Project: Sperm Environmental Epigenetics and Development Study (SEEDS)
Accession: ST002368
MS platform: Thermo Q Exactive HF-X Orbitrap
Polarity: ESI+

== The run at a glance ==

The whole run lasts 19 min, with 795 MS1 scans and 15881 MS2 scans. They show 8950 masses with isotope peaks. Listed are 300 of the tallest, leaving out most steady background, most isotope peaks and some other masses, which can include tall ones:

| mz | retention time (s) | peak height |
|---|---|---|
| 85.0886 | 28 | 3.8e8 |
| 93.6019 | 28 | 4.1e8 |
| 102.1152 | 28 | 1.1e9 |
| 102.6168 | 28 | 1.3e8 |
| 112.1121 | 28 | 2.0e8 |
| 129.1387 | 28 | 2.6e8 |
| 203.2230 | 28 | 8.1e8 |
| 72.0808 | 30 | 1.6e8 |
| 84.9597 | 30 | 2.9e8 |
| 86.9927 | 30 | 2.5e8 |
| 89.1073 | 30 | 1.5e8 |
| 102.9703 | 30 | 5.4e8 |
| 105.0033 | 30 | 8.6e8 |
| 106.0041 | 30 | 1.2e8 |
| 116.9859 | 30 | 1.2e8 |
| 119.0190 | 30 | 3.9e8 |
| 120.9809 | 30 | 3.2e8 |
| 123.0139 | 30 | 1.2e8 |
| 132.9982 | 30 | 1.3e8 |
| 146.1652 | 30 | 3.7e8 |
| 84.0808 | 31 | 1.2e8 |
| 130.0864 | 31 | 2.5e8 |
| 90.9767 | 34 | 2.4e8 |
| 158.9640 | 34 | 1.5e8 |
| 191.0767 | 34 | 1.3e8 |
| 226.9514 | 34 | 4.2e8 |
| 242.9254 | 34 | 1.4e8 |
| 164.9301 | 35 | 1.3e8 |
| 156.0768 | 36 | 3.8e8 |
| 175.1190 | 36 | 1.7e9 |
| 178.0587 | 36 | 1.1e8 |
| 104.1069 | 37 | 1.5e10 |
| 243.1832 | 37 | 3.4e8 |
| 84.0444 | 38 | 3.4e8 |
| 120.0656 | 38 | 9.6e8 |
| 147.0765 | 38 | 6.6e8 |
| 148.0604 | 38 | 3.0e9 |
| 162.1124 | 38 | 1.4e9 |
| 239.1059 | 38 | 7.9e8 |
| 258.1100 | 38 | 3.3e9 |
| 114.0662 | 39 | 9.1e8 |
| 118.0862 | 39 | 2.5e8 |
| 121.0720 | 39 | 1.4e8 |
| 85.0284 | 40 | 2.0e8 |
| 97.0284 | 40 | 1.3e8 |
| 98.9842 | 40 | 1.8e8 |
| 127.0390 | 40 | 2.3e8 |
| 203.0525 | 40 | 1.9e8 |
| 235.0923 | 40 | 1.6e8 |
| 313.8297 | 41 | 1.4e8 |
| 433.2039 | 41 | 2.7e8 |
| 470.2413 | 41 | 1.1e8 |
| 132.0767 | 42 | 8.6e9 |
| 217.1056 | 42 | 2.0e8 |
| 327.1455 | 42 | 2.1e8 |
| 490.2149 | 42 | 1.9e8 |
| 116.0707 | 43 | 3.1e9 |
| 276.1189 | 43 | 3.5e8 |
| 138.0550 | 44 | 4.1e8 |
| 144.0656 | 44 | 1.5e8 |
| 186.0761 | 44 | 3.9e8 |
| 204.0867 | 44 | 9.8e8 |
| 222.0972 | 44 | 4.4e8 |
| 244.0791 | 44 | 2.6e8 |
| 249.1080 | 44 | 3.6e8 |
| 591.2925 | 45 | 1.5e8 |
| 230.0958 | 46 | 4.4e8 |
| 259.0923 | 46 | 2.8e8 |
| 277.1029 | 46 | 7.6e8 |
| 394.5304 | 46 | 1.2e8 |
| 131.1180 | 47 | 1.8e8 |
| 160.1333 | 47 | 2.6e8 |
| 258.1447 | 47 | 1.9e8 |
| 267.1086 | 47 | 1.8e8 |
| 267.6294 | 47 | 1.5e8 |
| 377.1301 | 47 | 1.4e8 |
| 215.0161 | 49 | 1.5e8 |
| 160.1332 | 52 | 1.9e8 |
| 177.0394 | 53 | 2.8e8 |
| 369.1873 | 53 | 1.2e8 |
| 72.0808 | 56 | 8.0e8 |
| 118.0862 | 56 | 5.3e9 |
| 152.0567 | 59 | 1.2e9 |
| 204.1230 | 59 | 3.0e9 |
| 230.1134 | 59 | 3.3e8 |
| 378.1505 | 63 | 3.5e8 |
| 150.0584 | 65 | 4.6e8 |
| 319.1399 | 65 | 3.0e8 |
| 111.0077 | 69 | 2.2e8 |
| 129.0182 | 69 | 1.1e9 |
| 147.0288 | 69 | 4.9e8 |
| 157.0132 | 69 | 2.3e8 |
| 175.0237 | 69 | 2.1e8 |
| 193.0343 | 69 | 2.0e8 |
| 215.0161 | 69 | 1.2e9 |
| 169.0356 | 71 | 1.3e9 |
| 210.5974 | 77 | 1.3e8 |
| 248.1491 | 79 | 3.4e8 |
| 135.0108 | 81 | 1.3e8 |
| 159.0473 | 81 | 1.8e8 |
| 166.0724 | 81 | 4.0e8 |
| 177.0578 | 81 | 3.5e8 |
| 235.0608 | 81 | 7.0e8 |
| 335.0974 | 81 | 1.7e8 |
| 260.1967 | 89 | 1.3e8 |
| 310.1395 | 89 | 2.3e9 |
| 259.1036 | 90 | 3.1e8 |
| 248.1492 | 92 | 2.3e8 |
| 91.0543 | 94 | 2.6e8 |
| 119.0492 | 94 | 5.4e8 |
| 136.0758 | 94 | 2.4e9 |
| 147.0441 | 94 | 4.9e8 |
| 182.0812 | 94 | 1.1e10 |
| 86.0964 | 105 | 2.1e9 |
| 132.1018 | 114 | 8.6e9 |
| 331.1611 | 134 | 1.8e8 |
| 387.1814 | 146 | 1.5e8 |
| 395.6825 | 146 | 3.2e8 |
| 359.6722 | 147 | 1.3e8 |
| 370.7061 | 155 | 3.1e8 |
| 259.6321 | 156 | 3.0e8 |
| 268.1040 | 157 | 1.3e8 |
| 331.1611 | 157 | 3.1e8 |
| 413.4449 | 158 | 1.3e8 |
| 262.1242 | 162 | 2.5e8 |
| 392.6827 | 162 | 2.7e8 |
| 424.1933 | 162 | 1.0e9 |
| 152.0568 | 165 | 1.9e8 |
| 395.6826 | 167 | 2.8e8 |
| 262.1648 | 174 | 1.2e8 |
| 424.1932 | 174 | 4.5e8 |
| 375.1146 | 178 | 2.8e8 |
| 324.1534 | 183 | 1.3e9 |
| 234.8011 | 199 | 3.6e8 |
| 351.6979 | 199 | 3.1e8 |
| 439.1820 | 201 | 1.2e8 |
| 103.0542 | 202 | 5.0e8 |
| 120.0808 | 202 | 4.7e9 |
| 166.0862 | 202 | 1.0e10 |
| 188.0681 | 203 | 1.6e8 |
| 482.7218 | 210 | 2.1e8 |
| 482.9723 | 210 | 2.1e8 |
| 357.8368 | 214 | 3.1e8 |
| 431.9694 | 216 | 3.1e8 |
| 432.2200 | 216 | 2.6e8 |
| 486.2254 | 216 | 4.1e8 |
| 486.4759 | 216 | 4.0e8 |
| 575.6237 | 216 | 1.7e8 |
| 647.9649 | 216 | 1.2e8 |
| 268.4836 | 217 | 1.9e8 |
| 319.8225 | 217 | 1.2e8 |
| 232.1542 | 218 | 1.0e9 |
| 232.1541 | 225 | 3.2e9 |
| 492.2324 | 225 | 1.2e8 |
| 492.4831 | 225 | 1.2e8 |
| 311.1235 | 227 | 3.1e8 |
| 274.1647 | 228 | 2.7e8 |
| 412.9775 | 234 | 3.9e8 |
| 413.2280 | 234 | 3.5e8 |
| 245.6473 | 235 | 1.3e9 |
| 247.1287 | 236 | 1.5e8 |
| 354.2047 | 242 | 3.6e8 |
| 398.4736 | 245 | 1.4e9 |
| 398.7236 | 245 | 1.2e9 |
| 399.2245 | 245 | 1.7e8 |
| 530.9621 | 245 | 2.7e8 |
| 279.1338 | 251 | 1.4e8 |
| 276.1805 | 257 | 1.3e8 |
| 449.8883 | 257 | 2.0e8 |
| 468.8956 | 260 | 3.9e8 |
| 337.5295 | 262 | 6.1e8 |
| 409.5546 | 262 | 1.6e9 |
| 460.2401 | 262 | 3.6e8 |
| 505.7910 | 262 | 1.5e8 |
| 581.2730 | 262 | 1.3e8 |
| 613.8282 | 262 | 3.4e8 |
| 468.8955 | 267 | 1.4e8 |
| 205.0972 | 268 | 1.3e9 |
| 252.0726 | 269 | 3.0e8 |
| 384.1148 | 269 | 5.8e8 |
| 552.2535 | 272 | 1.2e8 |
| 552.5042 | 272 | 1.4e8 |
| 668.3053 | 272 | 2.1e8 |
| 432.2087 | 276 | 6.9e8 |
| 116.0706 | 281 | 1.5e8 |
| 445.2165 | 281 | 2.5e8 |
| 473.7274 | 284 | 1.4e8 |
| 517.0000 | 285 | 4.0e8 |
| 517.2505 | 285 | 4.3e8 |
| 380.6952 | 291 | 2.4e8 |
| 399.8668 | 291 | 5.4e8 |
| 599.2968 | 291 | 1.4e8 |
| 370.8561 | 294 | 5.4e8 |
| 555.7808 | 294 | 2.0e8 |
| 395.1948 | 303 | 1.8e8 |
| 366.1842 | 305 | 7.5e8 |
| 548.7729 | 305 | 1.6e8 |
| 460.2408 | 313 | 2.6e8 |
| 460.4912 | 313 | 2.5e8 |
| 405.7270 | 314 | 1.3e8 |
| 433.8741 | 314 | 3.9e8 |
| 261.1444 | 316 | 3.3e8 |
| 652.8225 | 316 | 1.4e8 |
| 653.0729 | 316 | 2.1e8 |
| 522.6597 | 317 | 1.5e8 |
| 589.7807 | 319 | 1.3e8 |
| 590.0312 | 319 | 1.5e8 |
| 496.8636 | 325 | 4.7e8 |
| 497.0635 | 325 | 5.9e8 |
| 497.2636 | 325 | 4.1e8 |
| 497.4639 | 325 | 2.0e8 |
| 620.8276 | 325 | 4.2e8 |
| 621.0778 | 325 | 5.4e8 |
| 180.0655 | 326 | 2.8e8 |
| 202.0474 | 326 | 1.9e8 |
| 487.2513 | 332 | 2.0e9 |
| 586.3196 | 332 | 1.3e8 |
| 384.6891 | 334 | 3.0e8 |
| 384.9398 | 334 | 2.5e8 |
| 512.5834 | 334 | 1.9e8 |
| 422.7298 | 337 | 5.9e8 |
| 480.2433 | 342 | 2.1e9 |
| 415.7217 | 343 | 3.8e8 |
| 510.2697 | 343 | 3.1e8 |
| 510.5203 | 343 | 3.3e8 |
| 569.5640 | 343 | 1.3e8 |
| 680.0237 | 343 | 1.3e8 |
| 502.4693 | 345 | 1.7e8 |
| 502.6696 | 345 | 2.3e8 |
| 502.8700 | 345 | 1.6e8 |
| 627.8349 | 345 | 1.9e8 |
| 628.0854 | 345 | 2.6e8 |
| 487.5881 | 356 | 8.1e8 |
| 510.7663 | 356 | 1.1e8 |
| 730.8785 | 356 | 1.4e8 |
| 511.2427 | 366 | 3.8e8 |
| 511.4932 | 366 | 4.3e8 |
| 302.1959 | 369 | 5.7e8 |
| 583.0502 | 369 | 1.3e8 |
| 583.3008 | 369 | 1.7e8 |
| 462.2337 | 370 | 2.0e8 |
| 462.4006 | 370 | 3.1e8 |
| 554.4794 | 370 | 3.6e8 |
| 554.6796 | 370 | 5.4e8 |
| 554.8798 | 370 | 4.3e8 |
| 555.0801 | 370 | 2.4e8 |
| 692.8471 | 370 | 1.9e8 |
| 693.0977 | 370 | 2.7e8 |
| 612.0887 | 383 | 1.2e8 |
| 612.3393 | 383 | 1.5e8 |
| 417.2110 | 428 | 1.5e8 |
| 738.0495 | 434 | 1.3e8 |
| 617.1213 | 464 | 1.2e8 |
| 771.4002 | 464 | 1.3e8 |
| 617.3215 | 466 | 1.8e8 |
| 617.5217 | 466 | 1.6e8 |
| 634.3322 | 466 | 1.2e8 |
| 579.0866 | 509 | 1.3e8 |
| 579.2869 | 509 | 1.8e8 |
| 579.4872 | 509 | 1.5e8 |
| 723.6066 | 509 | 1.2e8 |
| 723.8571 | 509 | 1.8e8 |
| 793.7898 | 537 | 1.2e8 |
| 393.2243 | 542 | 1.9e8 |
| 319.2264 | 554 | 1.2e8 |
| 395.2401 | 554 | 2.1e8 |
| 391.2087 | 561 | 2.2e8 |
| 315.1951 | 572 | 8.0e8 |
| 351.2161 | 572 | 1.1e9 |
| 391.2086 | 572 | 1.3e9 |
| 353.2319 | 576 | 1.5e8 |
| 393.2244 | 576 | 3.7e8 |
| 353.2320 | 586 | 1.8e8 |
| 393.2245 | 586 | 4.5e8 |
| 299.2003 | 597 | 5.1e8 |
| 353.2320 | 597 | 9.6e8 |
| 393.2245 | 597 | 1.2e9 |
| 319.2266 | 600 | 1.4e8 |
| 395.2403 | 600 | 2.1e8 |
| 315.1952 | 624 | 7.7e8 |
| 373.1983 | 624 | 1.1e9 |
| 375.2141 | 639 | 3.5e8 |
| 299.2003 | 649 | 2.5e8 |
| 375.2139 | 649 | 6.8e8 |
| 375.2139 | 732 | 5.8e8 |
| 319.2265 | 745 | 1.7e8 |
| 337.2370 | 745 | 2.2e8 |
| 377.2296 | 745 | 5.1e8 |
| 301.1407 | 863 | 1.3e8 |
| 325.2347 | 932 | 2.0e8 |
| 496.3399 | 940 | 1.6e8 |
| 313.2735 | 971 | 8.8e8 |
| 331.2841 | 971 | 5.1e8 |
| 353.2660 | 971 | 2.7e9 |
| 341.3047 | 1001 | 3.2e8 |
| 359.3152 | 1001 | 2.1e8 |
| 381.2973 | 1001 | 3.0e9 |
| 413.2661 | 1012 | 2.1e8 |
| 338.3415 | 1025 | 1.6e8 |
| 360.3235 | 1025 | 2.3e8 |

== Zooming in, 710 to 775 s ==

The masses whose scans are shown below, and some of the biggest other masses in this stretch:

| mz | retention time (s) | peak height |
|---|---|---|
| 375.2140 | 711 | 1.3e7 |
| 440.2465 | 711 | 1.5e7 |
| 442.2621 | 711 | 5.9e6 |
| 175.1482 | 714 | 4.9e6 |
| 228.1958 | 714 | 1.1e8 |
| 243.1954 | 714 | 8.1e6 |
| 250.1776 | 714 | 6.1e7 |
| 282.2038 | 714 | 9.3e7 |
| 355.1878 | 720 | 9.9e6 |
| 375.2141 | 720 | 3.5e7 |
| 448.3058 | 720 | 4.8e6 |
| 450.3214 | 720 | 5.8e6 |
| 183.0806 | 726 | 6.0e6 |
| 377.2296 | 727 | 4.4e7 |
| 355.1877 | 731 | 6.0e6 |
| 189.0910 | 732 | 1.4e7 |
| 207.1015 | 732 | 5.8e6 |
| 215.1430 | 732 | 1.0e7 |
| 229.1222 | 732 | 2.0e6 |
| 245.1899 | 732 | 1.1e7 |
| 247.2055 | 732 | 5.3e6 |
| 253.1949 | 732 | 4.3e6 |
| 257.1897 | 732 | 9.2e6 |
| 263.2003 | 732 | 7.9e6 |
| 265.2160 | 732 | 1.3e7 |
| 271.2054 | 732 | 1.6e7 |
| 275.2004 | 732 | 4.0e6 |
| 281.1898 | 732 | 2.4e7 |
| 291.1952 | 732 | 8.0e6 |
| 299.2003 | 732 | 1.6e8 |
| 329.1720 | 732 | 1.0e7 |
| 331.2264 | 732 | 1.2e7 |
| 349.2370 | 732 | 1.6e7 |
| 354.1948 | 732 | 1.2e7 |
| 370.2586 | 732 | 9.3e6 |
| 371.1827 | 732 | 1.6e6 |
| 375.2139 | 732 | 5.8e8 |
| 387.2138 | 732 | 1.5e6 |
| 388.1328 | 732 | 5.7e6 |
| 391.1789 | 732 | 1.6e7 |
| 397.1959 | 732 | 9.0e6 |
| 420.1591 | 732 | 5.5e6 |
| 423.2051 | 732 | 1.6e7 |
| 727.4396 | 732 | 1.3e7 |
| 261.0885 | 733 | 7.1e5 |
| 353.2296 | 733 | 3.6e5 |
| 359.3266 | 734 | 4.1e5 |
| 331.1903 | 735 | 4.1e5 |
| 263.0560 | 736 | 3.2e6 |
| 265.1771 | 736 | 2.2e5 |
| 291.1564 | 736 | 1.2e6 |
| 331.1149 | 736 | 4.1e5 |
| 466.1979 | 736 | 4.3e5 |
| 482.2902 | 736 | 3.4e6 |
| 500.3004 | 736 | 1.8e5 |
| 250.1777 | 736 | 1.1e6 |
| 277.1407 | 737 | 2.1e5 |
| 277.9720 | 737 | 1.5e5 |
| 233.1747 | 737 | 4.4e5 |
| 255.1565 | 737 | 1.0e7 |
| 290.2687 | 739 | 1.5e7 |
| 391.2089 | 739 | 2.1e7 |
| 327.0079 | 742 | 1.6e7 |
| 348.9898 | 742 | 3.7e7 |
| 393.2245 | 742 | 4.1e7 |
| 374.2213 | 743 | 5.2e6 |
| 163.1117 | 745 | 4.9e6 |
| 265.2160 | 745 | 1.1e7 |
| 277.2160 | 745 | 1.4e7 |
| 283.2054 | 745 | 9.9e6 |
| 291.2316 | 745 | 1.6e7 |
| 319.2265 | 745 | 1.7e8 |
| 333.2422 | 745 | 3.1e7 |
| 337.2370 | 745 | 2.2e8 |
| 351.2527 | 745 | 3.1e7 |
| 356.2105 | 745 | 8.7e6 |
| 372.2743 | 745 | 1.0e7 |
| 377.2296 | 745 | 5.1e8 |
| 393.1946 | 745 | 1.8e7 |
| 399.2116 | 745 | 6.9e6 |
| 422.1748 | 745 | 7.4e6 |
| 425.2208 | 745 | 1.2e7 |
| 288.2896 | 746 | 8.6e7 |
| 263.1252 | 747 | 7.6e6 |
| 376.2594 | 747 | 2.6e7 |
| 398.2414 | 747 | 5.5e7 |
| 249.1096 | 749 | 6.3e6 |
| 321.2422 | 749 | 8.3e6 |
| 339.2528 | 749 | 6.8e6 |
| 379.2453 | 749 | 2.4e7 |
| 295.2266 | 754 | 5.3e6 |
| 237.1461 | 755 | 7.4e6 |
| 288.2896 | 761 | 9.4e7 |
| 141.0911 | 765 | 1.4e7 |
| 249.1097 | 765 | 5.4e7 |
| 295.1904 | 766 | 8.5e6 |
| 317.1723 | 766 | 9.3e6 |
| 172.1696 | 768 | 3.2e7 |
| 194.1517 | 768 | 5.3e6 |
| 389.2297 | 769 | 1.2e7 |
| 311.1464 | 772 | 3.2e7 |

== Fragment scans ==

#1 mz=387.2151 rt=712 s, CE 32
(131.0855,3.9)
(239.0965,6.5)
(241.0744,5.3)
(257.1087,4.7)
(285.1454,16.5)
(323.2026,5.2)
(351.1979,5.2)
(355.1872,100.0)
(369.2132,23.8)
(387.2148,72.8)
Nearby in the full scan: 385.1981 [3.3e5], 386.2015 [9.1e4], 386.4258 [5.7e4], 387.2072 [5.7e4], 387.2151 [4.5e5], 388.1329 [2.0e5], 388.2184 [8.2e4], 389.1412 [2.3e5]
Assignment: Ion C21H32NaO5+, likely [M+Na]+ of C21H32O5; structure open. A better scan would help confirm this. Estimated probability 0.80.
Fragment ions:
- 285.1454 C16H22NaO3+
- 355.1872 C20H28NaO4+ loss of CH4O
- 387.2148 C21H32NaO5+ (precursor)
Ranked candidates for C21H32O5 [M+Na]+:
- Hericenol D, COCc1c(CO)cc(OC)c(CC=C(C)CC=CC(C)(C)OC)c1O: 10%
- COC(C)(C)C(O)CCC(C)C1CCC(C)c2c(O)cc(C(=O)O)cc21: 5%
- COCc1c(CO)cc(OC)c(CC=C(C)CC(C=C(C)C)OC)c1O: 3%
- not listed: 82%

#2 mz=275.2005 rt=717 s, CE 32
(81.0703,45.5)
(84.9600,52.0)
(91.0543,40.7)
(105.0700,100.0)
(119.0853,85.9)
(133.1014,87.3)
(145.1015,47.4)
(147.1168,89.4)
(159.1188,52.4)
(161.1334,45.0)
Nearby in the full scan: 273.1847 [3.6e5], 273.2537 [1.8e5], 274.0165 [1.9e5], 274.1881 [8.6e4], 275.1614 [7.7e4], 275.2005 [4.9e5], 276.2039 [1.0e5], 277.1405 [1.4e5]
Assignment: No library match. Tentative formulas, best first: C18H27O2+, score 0.93. Assuming C18H27O2+: fragment formulas: 161.1334 C12H17+, 147.1168 C11H15+, 145.1015 C11H13+, 133.1014 C10H13+, 119.0853 C9H11+, 105.0700 C8H9+, 91.0543 C7H7+, 81.0703 C6H9+.

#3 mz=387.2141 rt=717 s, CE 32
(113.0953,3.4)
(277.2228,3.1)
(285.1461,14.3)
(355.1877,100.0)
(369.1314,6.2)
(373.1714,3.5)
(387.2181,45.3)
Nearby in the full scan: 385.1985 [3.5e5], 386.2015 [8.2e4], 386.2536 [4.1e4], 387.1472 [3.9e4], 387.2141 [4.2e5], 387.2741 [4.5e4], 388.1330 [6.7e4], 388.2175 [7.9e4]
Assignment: Ion C21H32NaO5+, likely [M+Na]+ of C21H32O5; structure open. Estimated probability 0.84.
Fragment ions:
- 285.1461 C16H22NaO3+
- 355.1877 C20H28NaO4+ loss of CH4O
- 387.2181 C21H32NaO5+ (precursor)
Ranked candidates for C21H32O5 [M+Na]+:
- Hericenol D, COCc1c(CO)cc(OC)c(CC=C(C)CC=CC(C)(C)OC)c1O: 12%
- COC(C)(C)C(O)CCC(C)C1CCC(C)c2c(O)cc(C(=O)O)cc21: 6%
- COCc1c(CO)cc(OC)c(CC=C(C)CC(C=C(C)C)OC)c1O: 4%
- not listed: 78%

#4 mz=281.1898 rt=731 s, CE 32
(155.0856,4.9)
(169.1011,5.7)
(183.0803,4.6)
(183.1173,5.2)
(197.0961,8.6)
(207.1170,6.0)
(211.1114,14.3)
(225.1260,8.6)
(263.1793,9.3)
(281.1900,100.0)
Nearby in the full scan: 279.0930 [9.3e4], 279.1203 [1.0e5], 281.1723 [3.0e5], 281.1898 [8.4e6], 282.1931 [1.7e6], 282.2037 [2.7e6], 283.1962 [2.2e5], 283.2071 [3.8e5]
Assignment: The ion is C20H25O+. Estimated probability 0.97.
Fragment ions:
- 155.0856 C12H11+
- 169.1011 C13H13+
- 183.0803 C13H11O+ loss of C7H14
- 183.1173 C14H15+ loss of C6H10O
- 197.0961 C14H13O+ loss of C6H12
- 207.1170 C16H15+ loss of C4H10O
- 211.1114 C15H15O+ loss of C5H10
- 263.1793 C20H23+ loss of H2O
- 281.1900 C20H25O+ (precursor)

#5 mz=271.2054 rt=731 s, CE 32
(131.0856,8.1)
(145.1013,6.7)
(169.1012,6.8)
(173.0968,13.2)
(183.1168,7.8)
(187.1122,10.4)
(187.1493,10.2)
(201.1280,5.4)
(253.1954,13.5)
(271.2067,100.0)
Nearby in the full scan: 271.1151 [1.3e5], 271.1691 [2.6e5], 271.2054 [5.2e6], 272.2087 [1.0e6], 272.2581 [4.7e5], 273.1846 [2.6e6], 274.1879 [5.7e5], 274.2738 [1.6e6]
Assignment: The ion is C19H27O+. Possibly formed in the source. Estimated probability 1.00.
Fragment ions:
- 131.0856 C10H11+
- 145.1013 C11H13+
- 169.1012 C13H13+
- 173.0968 C12H13O+ loss of C7H14
- 183.1168 C14H15+ loss of C5H12O
- 187.1122 C13H15O+ loss of C6H12
- 201.1280 C14H17O+ loss of C5H10
- 253.1954 C19H25+ loss of H2O
- 271.2067 C19H27O+ (precursor)

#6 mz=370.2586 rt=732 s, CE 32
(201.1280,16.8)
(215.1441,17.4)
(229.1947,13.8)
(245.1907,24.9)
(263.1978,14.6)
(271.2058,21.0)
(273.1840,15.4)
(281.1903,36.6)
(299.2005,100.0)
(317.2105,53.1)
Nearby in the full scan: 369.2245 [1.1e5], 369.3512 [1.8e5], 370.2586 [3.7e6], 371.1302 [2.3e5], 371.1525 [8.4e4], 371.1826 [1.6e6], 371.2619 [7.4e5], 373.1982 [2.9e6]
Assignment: Likely Prostaglandin E2, CCCCCC(O)C=CC1C(O)CC(=O)C1CC=CCCCC(=O)O or a close isomer (C20H32O5, [M+NH4]+). Estimated probability 0.83. Likely class: Fatty Acyls.
Fragment ions:
- 201.1280 C14H17O+
- 229.1947 C17H25+
- 245.1907 C17H25O+
- 271.2058 C19H27O+
- 281.1903 C20H25O+
- 299.2005 C20H27O2+
- 317.2105 C20H29O3+ loss of 2 H2O + NH3
Ranked candidates for C20H32O5 [M+NH4]+:
- Prostaglandin E2, CCCCCC(O)C=CC1C(O)CC(=O)C1CC=CCCCC(=O)O: 49%
- CCCCCC=CCC1C(=O)CC(O)C1C=CC(O)CCCC(=O)O: 9%
- not listed: 42%

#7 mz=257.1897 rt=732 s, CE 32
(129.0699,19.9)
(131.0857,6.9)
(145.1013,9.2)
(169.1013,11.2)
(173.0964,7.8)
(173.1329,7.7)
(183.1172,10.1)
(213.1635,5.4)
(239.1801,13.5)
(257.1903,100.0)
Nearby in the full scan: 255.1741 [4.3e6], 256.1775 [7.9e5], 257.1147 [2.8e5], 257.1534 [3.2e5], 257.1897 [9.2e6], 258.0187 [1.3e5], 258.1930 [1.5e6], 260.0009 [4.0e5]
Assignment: The ion is C18H25O+. Estimated probability 1.00.
Fragment ions:
- 129.0699 C10H9+
- 131.0857 C10H11+
- 145.1013 C11H13+
- 169.1013 C13H13+ loss of C5H12O
- 173.0964 C12H13O+ loss of C6H12
- 173.1329 C13H17+ loss of C5H8O
- 183.1172 C14H15+ loss of C4H10O
- 213.1635 C16H21+ loss of C2H4O
- 239.1801 C18H23+ loss of H2O
- 257.1903 C18H25O+ (precursor)

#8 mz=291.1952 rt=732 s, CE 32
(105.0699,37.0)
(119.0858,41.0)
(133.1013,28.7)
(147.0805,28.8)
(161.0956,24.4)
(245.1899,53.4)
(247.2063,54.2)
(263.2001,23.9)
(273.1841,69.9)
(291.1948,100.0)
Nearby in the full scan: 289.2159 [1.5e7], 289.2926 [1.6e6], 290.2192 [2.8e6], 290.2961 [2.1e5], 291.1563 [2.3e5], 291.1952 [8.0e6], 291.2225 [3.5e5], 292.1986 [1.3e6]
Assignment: The ion is C18H27O3+. Estimated probability 1.00.
Fragment ions:
- 105.0699 C8H9+
- 119.0858 C9H11+
- 133.1013 C10H13+
- 147.0805 C10H11O+
- 161.0956 C11H13O+
- 245.1899 C17H25O+ loss of CH2O2
- 247.2063 C17H27O+ loss of CO2
- 263.2001 C17H27O2+ loss of CO
- 273.1841 C18H25O2+ loss of H2O
- 291.1948 C18H27O3+ (precursor)

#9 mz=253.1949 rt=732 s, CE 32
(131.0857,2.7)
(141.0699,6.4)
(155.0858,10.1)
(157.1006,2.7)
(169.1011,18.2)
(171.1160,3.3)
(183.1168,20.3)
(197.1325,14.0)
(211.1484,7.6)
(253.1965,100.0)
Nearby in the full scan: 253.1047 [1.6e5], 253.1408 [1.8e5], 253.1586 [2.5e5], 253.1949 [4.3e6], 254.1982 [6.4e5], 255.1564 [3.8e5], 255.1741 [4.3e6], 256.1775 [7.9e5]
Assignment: The ion is C19H25+. Estimated probability 0.99.
Fragment ions:
- 131.0857 C10H11+
- 141.0699 C11H9+
- 155.0858 C12H11+ loss of C7H14
- 157.1006 C12H13+ loss of C7H12
- 169.1011 C13H13+ loss of C6H12
- 171.1160 C13H15+ loss of C6H10
- 183.1168 C14H15+ loss of C5H10
- 197.1325 C15H17+ loss of C4H8
- 211.1484 C16H19+ loss of C3H6
- 253.1965 C19H25+ (precursor)

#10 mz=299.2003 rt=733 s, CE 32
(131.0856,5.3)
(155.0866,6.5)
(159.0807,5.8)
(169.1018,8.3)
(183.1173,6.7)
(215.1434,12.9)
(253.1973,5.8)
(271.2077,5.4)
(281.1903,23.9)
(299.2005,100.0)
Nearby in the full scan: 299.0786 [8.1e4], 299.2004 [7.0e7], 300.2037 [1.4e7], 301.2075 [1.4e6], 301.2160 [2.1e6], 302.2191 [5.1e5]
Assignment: The ion is C20H27O2+. Possibly formed in the source. Estimated probability 1.00.
Fragment ions:
- 131.0856 C10H11+
- 155.0866 C12H11+
- 159.0807 C11H11O+
- 169.1018 C13H13+
- 183.1173 C14H15+
- 215.1434 C15H19O+ loss of C5H8O
- 281.1903 C20H25O+ loss of H2O
- 299.2005 C20H27O2+ (precursor)

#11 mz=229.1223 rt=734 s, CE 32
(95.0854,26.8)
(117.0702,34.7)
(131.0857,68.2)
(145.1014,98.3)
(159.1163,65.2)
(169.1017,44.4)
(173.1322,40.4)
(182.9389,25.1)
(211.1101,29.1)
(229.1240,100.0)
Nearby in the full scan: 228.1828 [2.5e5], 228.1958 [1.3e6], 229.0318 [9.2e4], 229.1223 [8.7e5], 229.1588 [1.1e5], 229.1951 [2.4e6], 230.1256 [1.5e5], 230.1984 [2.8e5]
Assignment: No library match. No formula scored well. Losses from the precursor: C2H4O2 to 169.1017. Fragments with one fitting formula: 173.1322 C13H17+, 169.1017 C13H13+, 145.1014 C11H13+, 131.0857 C10H11+, 117.0702 C9H9+, 95.0854 C7H11+. The spectrum may be mixed.

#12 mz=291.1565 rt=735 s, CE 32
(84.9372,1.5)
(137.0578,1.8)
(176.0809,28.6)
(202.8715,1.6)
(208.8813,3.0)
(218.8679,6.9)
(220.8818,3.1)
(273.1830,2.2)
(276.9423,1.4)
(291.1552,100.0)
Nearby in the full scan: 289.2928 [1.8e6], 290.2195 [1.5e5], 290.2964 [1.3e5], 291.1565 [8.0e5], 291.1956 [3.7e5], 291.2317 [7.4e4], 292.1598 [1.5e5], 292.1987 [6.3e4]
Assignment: Tentative composition C15H24NaO4+. A better scan would help confirm this. Estimated probability 0.80.
Fragment ions:
- 137.0578 C6H10NaO2+
- 291.1552 C15H24NaO4+ (precursor)

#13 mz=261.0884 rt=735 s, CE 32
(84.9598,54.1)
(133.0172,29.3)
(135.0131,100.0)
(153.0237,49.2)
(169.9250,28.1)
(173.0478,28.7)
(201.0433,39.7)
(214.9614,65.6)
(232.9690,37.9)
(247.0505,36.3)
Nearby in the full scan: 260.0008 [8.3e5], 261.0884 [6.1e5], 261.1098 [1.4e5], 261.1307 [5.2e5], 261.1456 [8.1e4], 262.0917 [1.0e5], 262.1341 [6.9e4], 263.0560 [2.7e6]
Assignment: Tentative composition C16H14NaO2+. Another ion of the same compound would help confirm this. The spectrum may be mixed.

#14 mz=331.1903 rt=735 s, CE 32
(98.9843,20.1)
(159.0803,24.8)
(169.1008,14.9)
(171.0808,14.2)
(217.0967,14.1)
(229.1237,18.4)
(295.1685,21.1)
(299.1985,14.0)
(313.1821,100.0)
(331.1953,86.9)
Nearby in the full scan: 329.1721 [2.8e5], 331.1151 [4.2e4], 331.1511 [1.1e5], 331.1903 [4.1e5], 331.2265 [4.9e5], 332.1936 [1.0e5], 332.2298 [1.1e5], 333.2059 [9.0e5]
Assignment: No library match. No formula scored well. Fragments with one fitting formula: 169.1008 C13H13+. The spectrum may be mixed.

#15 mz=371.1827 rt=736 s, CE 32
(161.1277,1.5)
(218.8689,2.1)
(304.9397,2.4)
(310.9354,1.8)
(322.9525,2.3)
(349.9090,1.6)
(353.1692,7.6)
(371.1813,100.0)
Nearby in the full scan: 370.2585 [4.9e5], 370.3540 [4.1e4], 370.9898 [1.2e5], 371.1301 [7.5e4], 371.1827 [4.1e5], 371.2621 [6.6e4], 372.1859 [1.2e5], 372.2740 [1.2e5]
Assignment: Tentative composition C20H28NaO5+. Another ion of the same compound would help confirm this.

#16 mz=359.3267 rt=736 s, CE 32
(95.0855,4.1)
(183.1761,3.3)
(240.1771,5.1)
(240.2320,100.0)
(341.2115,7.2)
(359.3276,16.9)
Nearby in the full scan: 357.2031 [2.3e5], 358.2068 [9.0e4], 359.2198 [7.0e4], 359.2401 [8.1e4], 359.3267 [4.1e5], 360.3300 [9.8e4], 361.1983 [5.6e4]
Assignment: Likely CCCCCCCCCCCC(=O)NCCC[N+](C)(C)CC(O)CO or a close isomer (C20H43N2O3, [M]+). Estimated probability 0.72. Likely class: Fatty Acyls.
Fragment ions:
- 95.0855 C7H11+
- 240.2320 C15H30NO+
- 359.3276 C20H43N2O3+ (precursor)

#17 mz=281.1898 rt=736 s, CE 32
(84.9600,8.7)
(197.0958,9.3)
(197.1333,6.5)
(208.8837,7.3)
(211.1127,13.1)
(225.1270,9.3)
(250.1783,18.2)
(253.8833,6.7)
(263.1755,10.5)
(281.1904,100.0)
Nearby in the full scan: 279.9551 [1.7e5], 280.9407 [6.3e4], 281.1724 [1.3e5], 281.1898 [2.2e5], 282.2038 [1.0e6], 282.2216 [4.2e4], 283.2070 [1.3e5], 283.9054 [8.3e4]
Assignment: The ion is C20H25O+. A better scan would help confirm this.

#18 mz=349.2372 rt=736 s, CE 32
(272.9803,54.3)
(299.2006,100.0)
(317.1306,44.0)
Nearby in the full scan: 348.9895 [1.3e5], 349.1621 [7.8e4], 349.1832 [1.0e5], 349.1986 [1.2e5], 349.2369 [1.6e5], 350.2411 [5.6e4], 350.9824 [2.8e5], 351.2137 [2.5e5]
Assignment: Tentative composition C21H33O4+. Estimated probability 0.87. The spectrum may be mixed.
Fragment ions:
- 299.2006 C20H27O2+
Ranked candidates for C21H32O4 [M+H]+:
- C=CC1(C)C=C2C3OC(OC)C4(C(O)CCC(C)(C)C4C3O)C2CC1: 14%
- not listed: 86%

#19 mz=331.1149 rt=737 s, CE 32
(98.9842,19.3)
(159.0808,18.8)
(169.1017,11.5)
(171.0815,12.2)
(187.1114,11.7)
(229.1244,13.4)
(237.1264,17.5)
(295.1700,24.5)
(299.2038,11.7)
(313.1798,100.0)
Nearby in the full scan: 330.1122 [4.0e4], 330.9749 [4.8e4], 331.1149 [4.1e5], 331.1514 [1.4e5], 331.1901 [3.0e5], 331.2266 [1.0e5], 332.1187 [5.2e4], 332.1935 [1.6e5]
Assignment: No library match. No formula scored well. Fragments with one fitting formula: 169.1017 C13H13+. The spectrum may be mixed.

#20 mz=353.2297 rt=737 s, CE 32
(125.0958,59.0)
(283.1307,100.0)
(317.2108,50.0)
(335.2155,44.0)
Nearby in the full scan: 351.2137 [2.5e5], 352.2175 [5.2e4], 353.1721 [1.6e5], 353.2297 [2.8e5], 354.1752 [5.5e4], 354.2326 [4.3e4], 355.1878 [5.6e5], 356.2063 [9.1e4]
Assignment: Tentative composition C18H34NaO5+. A better scan would help confirm this.

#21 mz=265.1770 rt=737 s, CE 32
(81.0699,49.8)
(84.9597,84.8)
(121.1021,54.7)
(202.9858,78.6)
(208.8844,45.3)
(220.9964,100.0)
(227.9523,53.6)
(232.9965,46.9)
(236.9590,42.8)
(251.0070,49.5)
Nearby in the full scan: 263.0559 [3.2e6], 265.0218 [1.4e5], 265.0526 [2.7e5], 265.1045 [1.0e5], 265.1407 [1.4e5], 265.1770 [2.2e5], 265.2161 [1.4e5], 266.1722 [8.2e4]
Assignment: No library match. No formula scored well. Fragments with one fitting formula: 81.0699 C6H9+. The spectrum may be mixed.

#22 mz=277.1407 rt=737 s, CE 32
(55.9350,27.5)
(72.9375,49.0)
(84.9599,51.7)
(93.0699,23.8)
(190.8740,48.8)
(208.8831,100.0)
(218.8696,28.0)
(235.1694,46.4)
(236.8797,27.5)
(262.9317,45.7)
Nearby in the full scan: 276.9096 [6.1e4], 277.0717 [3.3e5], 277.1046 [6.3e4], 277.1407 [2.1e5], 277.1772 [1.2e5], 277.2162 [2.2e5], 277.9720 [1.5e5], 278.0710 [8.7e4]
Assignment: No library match. No formula scored well. Fragments with one fitting formula: 93.0699 C7H9+. The spectrum may be mixed.

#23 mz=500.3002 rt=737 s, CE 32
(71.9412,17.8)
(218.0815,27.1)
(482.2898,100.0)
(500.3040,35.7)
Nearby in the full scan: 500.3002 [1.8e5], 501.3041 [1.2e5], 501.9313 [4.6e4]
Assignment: The ion is C29H42NO6+. Estimated probability 0.90.
Fragment ions:
- 218.0815 C12H12NO3+
- 482.2898 C29H40NO5+ loss of H2O
- 500.3040 C29H42NO6+ (precursor)
Ranked candidates for C29H41NO6 [M+H]+:
- CC1CC2CN3C(CCC4(C)C5(C)CC(=O)OC34CC3(C)C4CC(C)(O)CC(=O)C4CC(=O)C35)(C1)O2: 14%
- CC(C)=CCCC(C)=CCCC1(C)Oc2c(c(O)cc3c2CN(CCCC(C)C(=O)O)C3=O)CC1O: 6%
- not listed: 80%

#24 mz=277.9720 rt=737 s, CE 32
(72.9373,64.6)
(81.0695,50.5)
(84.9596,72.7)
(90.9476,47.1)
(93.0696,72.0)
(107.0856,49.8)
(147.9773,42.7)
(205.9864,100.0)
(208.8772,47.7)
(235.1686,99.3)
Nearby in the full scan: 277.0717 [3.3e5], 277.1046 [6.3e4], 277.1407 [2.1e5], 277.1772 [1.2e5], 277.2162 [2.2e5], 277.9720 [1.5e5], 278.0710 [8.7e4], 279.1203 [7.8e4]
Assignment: Reads as inorganic or metal-containing ion. A better scan would help confirm this. Estimated probability 0.78. The spectrum may be mixed.

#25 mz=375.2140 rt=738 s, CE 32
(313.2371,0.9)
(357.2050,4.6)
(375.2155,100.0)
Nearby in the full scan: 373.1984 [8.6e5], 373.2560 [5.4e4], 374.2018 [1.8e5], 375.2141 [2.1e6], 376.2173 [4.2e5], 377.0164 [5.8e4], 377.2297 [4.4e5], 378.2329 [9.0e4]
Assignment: Elutes with scan 6, and the two masses fit one molecule, C20H32O5, as [M+NH4]+ there and [M+Na]+ here. Tentatively Prostaglandin E2, CCCCCC(O)C=CC1C(O)CC(=O)C1CC=CCCCC(=O)O or a related isomer (C20H32O5, [M+Na]+). Estimated probability 0.62.
Fragment ions:
- 357.2050 C20H30NaO4+ loss of H2O
- 375.2155 C20H32NaO5+ (precursor)
Ranked candidates for C20H32O5 [M+Na]+:
- Prostaglandin E2, CCCCCC(O)C=CC1C(O)CC(=O)C1CC=CCCCC(=O)O: 38%
- PGI2, CCCCCC(O)C=CC1C(O)CC2OC(=CCCCC(=O)O)CC21: 18%
- Thromboxane A2, CCCCCC(O)C=CC1OC2CC(O2)C1CC=CCCCC(=O)O: 6%
- CCCCCC1C(=O)CC(O)C1C=CC(O)CC=CCCCC(=O)O: 5%
- Prostaglandin H2, CCCCCC(O)C=CC1C2CC(OO2)C1CC=CCCCC(=O)O: 4%
- not listed: 29%

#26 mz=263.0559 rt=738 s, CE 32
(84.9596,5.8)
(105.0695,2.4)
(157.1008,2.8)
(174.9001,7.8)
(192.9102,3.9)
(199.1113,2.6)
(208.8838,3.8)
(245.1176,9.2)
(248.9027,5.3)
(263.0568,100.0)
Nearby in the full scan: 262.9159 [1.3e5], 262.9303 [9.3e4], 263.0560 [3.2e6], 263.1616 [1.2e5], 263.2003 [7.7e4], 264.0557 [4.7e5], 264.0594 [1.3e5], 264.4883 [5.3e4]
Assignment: Reads as inorganic or metal-containing ion. A better scan would help confirm this. Estimated probability 0.78.

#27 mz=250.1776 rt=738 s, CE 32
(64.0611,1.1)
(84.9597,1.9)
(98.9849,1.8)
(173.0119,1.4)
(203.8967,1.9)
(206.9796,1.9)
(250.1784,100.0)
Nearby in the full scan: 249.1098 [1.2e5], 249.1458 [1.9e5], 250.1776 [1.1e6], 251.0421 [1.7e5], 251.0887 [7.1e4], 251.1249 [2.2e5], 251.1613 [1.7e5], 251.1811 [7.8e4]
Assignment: The ion is C13H25NNaO2+. Another ion of the same compound would help confirm this.

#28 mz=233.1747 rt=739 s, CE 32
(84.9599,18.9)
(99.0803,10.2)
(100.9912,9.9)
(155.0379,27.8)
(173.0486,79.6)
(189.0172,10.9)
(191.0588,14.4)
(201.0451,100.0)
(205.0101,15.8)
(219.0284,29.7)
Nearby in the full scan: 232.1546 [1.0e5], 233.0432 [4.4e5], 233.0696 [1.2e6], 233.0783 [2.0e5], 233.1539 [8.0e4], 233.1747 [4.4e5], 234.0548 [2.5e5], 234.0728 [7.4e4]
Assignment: Tentative composition C12H25O4+. This spectrum alone may not be enough to confirm it. Much of the strong signal is not assigned to this ion. The spectrum may be mixed.

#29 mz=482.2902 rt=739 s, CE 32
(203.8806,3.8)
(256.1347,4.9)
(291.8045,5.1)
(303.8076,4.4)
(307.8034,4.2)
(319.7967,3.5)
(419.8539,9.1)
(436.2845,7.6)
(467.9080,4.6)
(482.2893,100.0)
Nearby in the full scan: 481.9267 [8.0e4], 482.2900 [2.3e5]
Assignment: The ion is C29H40NO5+. A better scan would help confirm this.

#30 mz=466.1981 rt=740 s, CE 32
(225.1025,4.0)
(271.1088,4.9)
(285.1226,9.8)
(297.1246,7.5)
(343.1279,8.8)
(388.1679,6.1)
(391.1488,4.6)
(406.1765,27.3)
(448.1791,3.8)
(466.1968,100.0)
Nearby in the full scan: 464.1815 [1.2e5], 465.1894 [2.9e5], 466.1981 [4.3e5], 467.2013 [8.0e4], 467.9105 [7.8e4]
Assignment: Ion C25H28N3O6+, likely [M+H]+ of C25H27N3O6; structure open. Estimated probability 0.72. Likely class: Tetrapyrroles and derivatives.
Fragment ions:
- 225.1025 C14H13N2O+
- 271.1088 C15H15N2O3+
- 285.1226 C16H17N2O3+
- 297.1246 C17H17N2O3+
- 343.1279 C18H19N2O5+
- 406.1765 C23H24N3O4+ loss of C2H4O2
- 466.1968 C25H28N3O6+ (precursor)

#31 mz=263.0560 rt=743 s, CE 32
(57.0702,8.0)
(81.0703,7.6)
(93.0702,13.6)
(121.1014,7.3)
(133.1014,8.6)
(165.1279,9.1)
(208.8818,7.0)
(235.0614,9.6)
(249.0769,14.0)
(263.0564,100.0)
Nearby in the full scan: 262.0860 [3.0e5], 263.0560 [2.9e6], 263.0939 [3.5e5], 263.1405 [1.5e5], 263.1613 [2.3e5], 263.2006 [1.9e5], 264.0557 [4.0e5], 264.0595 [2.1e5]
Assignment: Reads as inorganic or metal-containing ion. A better scan would help confirm this. Estimated probability 0.78.

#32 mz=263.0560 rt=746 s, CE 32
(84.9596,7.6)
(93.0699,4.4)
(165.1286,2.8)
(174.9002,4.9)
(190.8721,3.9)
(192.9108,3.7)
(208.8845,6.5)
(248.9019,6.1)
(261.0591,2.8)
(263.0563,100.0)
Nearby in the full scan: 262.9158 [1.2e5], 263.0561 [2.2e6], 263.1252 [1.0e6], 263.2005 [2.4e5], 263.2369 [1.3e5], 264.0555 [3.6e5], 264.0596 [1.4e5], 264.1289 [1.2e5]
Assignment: Reads as inorganic or metal-containing ion. A better scan would help confirm this. Estimated probability 0.78.

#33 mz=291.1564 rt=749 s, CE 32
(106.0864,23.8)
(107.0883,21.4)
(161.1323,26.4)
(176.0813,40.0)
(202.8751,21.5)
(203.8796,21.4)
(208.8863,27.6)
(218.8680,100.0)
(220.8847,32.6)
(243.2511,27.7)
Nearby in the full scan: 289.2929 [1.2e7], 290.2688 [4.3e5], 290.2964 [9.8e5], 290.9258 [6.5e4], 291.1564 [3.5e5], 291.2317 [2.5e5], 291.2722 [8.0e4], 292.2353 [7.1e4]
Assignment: Reads as inorganic or metal-containing ion. A better scan would help confirm this. Estimated probability 0.78. The spectrum may be mixed.

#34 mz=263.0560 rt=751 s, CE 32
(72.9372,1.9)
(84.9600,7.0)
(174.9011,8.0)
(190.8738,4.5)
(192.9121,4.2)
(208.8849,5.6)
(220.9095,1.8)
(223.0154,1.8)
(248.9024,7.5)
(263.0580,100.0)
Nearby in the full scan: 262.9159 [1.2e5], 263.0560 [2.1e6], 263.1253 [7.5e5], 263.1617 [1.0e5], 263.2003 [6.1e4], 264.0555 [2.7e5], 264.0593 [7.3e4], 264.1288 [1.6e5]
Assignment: Reads as inorganic or metal-containing ion. Estimated probability 0.80.

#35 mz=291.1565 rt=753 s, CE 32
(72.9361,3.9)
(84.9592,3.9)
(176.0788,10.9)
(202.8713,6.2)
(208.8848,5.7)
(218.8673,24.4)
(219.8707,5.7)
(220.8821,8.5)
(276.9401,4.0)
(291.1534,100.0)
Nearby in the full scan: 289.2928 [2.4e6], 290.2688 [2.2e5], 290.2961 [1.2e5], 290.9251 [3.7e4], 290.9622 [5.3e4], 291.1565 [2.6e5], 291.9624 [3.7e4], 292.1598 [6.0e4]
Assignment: Reads as inorganic or metal-containing ion. Estimated probability 0.80.

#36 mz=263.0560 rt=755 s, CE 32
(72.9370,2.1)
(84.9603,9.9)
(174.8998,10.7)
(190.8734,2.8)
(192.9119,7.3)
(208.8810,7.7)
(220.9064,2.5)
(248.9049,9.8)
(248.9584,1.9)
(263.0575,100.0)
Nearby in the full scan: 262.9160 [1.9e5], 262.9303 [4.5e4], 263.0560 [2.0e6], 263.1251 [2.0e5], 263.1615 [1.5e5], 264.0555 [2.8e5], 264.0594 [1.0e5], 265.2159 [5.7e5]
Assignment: Reads as inorganic or metal-containing ion. Estimated probability 0.80.

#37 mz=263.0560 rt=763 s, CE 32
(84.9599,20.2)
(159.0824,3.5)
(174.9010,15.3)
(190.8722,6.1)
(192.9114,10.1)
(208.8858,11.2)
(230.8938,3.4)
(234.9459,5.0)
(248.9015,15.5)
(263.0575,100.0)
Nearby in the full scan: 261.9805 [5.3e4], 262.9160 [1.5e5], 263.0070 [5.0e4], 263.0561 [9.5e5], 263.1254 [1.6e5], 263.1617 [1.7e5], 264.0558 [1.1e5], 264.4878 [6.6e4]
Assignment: Reads as inorganic or metal-containing ion. Estimated probability 0.80.

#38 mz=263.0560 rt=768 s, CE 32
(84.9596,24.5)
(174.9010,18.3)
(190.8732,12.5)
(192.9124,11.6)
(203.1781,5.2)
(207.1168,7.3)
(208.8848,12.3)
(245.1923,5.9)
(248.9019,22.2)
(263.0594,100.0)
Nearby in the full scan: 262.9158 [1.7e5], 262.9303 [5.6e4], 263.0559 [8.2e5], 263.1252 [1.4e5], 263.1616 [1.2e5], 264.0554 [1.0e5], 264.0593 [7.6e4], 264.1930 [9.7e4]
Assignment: Reads as inorganic or metal-containing ion. Estimated probability 0.80.

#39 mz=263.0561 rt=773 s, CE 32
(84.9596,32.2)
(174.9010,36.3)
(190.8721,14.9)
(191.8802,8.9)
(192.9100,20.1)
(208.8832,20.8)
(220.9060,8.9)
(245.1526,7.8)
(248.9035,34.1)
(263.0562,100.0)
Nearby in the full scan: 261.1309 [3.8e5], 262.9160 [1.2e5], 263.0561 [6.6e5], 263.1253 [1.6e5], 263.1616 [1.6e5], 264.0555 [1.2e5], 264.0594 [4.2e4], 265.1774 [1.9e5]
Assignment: Reads as inorganic or metal-containing ion. Estimated probability 0.80.

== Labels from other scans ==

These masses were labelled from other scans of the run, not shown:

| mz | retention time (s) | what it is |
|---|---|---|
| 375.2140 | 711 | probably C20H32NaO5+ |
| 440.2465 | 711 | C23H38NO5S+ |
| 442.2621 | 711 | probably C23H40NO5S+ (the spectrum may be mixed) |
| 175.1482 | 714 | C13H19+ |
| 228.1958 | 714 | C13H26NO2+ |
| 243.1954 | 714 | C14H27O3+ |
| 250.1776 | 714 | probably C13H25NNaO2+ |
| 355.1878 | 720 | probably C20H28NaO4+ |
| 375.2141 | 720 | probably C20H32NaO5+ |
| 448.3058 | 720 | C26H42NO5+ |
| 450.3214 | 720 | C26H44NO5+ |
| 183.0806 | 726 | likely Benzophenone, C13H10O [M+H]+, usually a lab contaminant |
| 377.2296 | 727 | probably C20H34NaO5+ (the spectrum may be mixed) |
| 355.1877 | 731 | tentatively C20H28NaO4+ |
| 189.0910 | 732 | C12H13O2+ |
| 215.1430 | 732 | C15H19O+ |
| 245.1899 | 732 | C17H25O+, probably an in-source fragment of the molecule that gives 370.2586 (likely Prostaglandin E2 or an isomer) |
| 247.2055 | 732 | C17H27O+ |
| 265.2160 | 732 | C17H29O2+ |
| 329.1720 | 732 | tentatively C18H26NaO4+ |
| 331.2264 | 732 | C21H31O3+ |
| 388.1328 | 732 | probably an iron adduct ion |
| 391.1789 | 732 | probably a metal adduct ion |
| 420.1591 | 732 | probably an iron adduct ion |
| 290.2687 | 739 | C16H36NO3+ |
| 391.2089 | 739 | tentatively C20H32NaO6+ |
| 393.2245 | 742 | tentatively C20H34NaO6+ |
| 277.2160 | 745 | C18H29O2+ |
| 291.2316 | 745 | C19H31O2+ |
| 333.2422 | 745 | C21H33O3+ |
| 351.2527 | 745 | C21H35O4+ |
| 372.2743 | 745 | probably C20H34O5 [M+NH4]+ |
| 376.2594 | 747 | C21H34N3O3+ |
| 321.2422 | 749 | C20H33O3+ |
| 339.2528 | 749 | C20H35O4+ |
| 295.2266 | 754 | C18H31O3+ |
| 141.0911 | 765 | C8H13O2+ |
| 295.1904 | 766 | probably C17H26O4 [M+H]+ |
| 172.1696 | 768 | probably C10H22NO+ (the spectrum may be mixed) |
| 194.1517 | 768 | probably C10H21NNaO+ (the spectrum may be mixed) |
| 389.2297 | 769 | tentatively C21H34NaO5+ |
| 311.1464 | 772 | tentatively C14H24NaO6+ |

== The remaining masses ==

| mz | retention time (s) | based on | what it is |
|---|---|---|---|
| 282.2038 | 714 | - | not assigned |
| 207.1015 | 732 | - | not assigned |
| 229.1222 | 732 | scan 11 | not assigned |
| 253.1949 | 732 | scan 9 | C19H25+ |
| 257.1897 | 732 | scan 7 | C18H25O+ |
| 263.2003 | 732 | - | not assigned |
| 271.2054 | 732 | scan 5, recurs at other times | C19H27O+ (perhaps background, or a peak's tail) |
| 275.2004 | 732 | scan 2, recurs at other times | not assigned (perhaps background, or a peak's tail) |
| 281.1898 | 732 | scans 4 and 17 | C20H25O+ |
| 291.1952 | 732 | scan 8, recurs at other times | C18H27O3+ (perhaps background, or a peak's tail) |
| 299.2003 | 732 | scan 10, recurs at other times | C20H27O2+ (perhaps background, or a peak's tail) |
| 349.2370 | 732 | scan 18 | tentatively C21H33O4+ (the spectrum may be mixed) |
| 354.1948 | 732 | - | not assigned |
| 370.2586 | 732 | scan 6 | likely Prostaglandin E2 or an isomer, C20H32O5 [M+NH4]+ |
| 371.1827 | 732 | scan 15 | tentatively C20H28NaO5+ |
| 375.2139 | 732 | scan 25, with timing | probably [M+Na]+ of the molecule that gives 370.2586 (likely Prostaglandin E2 or an isomer) |
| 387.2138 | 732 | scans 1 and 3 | probably C21H32O5 [M+Na]+ |
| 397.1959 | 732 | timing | probably [M+2Na-H]+ of the molecule that gives 370.2586 (likely Prostaglandin E2 or an isomer) |
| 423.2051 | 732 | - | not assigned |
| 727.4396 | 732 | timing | probably [2M+Na]+ of the molecule that gives 370.2586 (likely Prostaglandin E2 or an isomer) |
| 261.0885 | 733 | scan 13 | tentatively C16H14NaO2+ (the spectrum may be mixed) |
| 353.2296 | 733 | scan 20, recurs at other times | tentatively C18H34NaO5+ (perhaps background, or a peak's tail) |
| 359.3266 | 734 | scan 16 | likely CCCCCCCCCCCC(=O)NCCC[N+](C)(C)CC(O)CO or an isomer, C20H43N2O3 [M]+, usually a lab contaminant |
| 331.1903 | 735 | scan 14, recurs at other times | not assigned (perhaps background, or a peak's tail) |
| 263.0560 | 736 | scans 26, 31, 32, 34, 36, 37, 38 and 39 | probably an inorganic or metal-containing ion |
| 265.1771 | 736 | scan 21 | not assigned |
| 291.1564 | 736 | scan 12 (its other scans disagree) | tentatively C15H24NaO4+ |
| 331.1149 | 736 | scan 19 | not assigned |
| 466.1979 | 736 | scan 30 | probably C25H27N3O6 [M+H]+ |
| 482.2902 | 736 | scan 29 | probably C29H40NO5+ |
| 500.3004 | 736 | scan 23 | C29H42NO6+ |
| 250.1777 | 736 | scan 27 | probably C13H25NNaO2+ |
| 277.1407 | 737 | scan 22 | not assigned |
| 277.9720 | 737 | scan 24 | probably an inorganic or metal-containing ion |
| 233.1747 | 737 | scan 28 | tentatively C12H25O4+ (the spectrum may be mixed) |
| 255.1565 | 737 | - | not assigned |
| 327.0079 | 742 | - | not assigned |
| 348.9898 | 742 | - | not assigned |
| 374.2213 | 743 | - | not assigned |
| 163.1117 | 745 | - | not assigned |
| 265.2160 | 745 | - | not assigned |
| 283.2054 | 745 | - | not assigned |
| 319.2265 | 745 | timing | probably [M+H-2H2O]+ of the molecule that gives 372.2743 (C20H34O5) |
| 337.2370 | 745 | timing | probably [M+H-H2O]+ of the molecule that gives 372.2743 (C20H34O5) |
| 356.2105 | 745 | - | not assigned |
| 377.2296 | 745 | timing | probably [M+Na]+ of the molecule that gives 372.2743 (C20H34O5) |
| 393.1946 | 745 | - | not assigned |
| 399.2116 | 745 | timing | probably [M+2Na-H]+ of the molecule that gives 372.2743 (C20H34O5) |
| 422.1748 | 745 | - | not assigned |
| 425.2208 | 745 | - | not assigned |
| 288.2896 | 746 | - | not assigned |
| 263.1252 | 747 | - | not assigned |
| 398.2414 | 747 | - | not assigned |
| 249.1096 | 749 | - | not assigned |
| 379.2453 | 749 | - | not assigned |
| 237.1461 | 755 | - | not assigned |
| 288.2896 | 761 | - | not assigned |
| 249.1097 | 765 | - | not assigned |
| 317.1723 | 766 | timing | probably [M+Na]+ of the molecule that gives 295.1904 (C17H26O4) |

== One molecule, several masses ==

- At 732 s, 5 masses probably come from one molecule, likely Prostaglandin E2 or an isomer (C20H32O5): 370.2586 [M+NH4]+, 375.2139 [M+Na]+, 397.1959 [M+2Na-H]+, 727.4396 [2M+Na]+ and 245.1899 fragment.
- At 745 s, 5 masses probably come from one molecule, C20H34O5: 372.2743 [M+NH4]+, 377.2296 [M+Na]+, 337.2370 [M+H-H2O]+, 319.2265 [M+H-2H2O]+ and 399.2116 [M+2Na-H]+.
- At 766 s, 2 masses probably come from one molecule, C17H26O4: 295.1904 [M+H]+ and 317.1723 [M+Na]+.